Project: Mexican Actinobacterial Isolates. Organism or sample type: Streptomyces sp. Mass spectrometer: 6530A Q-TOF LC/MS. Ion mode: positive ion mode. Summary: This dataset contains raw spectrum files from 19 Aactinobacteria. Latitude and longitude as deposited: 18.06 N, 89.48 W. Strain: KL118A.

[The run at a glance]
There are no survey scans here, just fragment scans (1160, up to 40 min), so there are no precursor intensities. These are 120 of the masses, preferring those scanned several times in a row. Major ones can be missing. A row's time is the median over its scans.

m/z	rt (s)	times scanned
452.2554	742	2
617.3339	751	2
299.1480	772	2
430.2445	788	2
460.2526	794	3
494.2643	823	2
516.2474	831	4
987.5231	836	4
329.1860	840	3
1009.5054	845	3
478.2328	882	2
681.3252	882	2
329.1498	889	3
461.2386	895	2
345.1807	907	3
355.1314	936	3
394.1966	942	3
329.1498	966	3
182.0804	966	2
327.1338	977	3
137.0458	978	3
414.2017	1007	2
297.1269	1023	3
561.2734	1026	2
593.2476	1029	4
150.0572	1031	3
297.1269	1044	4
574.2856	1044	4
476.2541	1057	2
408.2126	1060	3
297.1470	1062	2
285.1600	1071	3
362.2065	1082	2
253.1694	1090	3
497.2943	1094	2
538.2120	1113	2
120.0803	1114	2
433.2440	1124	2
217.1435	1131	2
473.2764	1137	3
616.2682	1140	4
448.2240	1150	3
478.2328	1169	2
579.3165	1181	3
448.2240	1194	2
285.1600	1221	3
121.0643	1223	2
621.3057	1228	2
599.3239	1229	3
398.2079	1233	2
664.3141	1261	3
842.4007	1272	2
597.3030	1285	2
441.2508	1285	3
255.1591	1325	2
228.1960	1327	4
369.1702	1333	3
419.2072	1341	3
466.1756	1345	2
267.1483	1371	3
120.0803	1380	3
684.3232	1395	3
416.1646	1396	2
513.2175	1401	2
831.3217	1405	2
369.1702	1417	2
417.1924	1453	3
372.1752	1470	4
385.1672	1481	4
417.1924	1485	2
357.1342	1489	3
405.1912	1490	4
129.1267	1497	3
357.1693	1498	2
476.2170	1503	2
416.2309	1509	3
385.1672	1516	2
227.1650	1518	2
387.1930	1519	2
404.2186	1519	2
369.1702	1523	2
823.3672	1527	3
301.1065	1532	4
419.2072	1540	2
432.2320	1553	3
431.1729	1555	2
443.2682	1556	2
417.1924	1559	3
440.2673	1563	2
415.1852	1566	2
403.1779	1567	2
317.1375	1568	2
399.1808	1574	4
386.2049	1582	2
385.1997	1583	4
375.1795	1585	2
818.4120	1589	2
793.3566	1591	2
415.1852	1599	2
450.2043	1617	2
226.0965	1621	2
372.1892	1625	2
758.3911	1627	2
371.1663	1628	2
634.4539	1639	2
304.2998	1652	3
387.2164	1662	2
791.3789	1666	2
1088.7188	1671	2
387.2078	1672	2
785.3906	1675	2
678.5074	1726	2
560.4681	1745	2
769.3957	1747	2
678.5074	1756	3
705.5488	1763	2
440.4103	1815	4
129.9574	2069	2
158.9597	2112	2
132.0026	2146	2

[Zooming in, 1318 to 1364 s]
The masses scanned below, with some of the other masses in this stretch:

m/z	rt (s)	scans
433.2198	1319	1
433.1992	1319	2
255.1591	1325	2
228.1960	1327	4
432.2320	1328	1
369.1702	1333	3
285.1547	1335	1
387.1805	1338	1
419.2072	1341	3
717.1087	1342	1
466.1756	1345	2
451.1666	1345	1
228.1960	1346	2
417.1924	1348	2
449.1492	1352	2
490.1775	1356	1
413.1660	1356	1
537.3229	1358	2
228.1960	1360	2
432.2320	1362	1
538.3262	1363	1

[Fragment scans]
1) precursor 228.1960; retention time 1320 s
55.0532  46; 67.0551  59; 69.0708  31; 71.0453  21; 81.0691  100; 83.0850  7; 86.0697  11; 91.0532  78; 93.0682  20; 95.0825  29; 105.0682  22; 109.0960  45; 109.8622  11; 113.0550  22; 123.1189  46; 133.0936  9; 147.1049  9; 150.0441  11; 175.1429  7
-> The ion is C13H26NO2+.

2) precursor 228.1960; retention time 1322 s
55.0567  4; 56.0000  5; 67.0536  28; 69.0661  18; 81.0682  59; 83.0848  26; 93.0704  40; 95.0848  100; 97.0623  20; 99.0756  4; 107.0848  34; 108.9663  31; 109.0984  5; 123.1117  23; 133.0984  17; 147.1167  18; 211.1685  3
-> The ion is C13H26NO2+.

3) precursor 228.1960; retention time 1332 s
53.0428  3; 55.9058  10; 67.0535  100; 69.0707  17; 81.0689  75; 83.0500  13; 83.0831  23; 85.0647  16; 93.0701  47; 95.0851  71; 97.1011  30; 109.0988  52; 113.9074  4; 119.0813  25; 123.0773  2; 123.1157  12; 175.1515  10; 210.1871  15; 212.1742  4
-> C13H26NO2+; most likely C13H25NO2 as [M+H]+. No structure assigned.

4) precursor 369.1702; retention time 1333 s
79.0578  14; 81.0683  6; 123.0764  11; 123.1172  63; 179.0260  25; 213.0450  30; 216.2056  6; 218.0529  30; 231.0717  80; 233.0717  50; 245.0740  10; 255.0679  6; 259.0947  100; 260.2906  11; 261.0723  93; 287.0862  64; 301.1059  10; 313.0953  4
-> Neutral losses: C5H8 to 301.1059. By mass alone: 123.1172 C9H15+.

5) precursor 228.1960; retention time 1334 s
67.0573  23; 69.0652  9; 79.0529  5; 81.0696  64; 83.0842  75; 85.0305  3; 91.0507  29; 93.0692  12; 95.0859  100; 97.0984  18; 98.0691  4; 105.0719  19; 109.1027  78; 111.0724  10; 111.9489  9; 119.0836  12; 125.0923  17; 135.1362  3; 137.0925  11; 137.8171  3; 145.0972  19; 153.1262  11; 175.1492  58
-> The ion is C13H26NO2+.

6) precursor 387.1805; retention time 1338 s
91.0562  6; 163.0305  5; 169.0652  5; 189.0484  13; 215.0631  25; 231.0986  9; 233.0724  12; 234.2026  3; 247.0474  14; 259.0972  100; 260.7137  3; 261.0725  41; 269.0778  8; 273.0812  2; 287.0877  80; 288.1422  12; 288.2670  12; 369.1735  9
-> Peaks explained: 287.0877 C16H15O5+, 259.0972 C15H15O4+. Ion formula probably C22H27O6+.
Ranked candidates for C22H26O6 [M+H]+: Schisanhenol B, COc1cc2c(c(O)c1OC)-c1c(cc3c(c1OC)OCO3)CC(C)C(C)C2: 0.35; (+)Gomisin-M2, COc1cc2c(c(OC)c1OC)-c1c(cc3c(c1O)OCO3)CC(C)C(C)C2: 0.20; Gomisin L2, COc1c(O)cc2c(c1OC)-c1c(cc3c(c1OC)OCO3)CC(C)C(C)C2: 0.03; other: 0.42

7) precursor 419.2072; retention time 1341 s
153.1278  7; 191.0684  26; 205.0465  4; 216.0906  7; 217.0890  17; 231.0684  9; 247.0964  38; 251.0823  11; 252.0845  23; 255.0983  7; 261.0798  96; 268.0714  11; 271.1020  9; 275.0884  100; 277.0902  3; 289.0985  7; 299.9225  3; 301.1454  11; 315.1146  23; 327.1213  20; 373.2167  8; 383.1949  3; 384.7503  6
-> Candidate ion formulas, none certain: C21H28FN4O4+ 0.73. Top candidate: [M+H]+ of C21H27FN4O4.

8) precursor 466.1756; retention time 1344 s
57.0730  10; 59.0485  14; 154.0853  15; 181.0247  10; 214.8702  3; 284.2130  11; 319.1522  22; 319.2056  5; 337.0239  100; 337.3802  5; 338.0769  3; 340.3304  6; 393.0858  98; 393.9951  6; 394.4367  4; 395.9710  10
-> By mass alone: 59.0485 C3H7O+.

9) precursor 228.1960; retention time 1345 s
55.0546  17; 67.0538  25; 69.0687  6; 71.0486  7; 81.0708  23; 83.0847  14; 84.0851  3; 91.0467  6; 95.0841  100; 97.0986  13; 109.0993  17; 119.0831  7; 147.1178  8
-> Fragments: 109.0993 C8H13+, 95.0841 C7H11+, 81.0708 C6H9+, 67.0538 C5H7+. The ion is C13H26NO2+.

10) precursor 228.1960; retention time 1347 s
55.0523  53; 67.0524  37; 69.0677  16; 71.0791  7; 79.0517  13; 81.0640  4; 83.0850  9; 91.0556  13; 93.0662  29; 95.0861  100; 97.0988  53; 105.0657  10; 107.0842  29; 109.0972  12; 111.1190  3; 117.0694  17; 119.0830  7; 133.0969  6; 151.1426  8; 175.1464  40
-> The ion is C13H26NO2+.

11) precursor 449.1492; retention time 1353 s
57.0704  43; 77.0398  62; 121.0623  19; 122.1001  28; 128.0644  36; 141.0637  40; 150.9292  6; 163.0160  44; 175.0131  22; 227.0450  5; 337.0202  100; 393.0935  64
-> Ion formula probably C19H31O8P2+. This scan alone may not settle the call.
Ranked candidates for C19H30O8P2 [M+H]+: CC(C)(C)c1ccc(OP2(=O)OCC3(COP(=O)(O)OC3)CO2)c(C(C)(C)C)c1: 0.32; other: 0.68

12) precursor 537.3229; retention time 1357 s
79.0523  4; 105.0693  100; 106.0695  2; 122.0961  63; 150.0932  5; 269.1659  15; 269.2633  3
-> Ion formula probably C34H41N4O2+. This ion alone may not settle the call.

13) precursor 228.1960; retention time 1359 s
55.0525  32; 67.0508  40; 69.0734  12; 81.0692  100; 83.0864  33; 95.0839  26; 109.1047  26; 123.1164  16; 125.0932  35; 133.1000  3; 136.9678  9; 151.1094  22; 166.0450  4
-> The ion is C13H26NO2+.

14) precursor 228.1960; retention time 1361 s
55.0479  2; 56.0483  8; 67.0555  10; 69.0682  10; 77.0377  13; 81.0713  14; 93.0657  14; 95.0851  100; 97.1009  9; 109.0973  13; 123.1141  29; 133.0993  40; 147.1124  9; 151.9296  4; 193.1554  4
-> The ion is C13H26NO2+.

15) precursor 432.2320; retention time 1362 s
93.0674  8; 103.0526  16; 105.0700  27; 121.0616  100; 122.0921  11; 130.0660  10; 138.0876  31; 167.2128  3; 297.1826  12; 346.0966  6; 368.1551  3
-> Candidate ion formulas, none certain: C23H34N3O3S+ 0.10.

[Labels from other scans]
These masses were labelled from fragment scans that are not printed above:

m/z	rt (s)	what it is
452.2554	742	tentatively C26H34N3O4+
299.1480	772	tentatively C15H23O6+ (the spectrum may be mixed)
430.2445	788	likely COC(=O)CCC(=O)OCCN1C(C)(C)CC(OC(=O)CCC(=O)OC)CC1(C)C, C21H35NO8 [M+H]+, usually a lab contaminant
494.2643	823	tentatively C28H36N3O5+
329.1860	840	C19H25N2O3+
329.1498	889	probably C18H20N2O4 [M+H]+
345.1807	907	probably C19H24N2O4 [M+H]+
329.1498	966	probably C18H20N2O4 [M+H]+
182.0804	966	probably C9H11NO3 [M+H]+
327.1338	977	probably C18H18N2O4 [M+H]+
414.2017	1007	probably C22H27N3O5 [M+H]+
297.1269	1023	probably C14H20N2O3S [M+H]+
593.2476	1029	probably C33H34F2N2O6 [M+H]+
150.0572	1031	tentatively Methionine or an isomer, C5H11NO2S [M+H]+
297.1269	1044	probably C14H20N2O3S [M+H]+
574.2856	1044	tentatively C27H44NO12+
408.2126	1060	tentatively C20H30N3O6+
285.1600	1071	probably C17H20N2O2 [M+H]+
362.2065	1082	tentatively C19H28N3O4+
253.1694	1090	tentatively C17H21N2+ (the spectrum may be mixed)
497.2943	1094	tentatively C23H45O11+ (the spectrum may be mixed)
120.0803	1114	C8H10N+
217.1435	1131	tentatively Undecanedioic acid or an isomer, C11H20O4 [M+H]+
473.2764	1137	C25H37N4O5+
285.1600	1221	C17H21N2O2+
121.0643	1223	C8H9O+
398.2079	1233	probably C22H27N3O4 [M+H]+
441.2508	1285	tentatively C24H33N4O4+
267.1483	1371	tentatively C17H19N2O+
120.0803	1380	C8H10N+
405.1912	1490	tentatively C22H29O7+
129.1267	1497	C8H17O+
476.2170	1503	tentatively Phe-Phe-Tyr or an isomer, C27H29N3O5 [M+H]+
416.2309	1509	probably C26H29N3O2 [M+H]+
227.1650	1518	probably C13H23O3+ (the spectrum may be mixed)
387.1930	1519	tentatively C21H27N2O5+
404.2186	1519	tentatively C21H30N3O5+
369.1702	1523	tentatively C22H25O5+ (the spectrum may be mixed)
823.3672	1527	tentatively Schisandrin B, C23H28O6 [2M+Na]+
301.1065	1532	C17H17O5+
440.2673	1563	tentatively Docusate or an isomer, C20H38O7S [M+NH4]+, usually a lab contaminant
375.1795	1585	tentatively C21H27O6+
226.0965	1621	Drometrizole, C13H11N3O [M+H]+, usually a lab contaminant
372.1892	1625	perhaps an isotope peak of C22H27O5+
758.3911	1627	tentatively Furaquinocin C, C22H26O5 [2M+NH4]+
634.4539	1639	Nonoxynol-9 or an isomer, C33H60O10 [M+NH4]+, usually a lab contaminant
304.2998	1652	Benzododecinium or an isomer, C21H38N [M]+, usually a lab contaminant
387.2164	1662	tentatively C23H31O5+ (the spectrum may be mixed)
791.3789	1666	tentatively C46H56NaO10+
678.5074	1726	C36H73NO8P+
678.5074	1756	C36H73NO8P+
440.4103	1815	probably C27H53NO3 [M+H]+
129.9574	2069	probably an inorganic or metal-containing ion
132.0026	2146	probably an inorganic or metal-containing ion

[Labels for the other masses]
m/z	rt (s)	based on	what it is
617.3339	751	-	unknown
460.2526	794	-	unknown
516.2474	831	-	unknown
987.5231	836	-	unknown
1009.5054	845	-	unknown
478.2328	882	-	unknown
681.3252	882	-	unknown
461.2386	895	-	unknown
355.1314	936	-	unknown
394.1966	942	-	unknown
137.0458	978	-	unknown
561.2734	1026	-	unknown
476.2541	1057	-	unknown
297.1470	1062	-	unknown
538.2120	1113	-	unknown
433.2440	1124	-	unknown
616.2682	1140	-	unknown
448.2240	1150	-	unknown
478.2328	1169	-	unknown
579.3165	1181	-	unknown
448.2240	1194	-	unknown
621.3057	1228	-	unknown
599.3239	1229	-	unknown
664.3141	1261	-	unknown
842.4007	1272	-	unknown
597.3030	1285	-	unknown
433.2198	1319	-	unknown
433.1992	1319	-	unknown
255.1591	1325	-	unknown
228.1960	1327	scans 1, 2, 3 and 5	probably C13H25NO2 [M+H]+
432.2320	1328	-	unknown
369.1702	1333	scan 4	unknown
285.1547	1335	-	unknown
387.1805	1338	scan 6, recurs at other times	tentatively C22H27O6+ (perhaps background, or a peak's tail)
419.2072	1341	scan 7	unknown
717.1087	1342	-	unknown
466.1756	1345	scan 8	unknown
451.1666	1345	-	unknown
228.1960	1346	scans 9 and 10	C13H26NO2+
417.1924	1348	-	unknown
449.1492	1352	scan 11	tentatively C19H31O8P2+
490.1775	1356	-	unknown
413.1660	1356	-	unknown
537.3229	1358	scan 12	tentatively C34H41N4O2+
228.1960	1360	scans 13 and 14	C13H26NO2+
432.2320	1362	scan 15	unknown
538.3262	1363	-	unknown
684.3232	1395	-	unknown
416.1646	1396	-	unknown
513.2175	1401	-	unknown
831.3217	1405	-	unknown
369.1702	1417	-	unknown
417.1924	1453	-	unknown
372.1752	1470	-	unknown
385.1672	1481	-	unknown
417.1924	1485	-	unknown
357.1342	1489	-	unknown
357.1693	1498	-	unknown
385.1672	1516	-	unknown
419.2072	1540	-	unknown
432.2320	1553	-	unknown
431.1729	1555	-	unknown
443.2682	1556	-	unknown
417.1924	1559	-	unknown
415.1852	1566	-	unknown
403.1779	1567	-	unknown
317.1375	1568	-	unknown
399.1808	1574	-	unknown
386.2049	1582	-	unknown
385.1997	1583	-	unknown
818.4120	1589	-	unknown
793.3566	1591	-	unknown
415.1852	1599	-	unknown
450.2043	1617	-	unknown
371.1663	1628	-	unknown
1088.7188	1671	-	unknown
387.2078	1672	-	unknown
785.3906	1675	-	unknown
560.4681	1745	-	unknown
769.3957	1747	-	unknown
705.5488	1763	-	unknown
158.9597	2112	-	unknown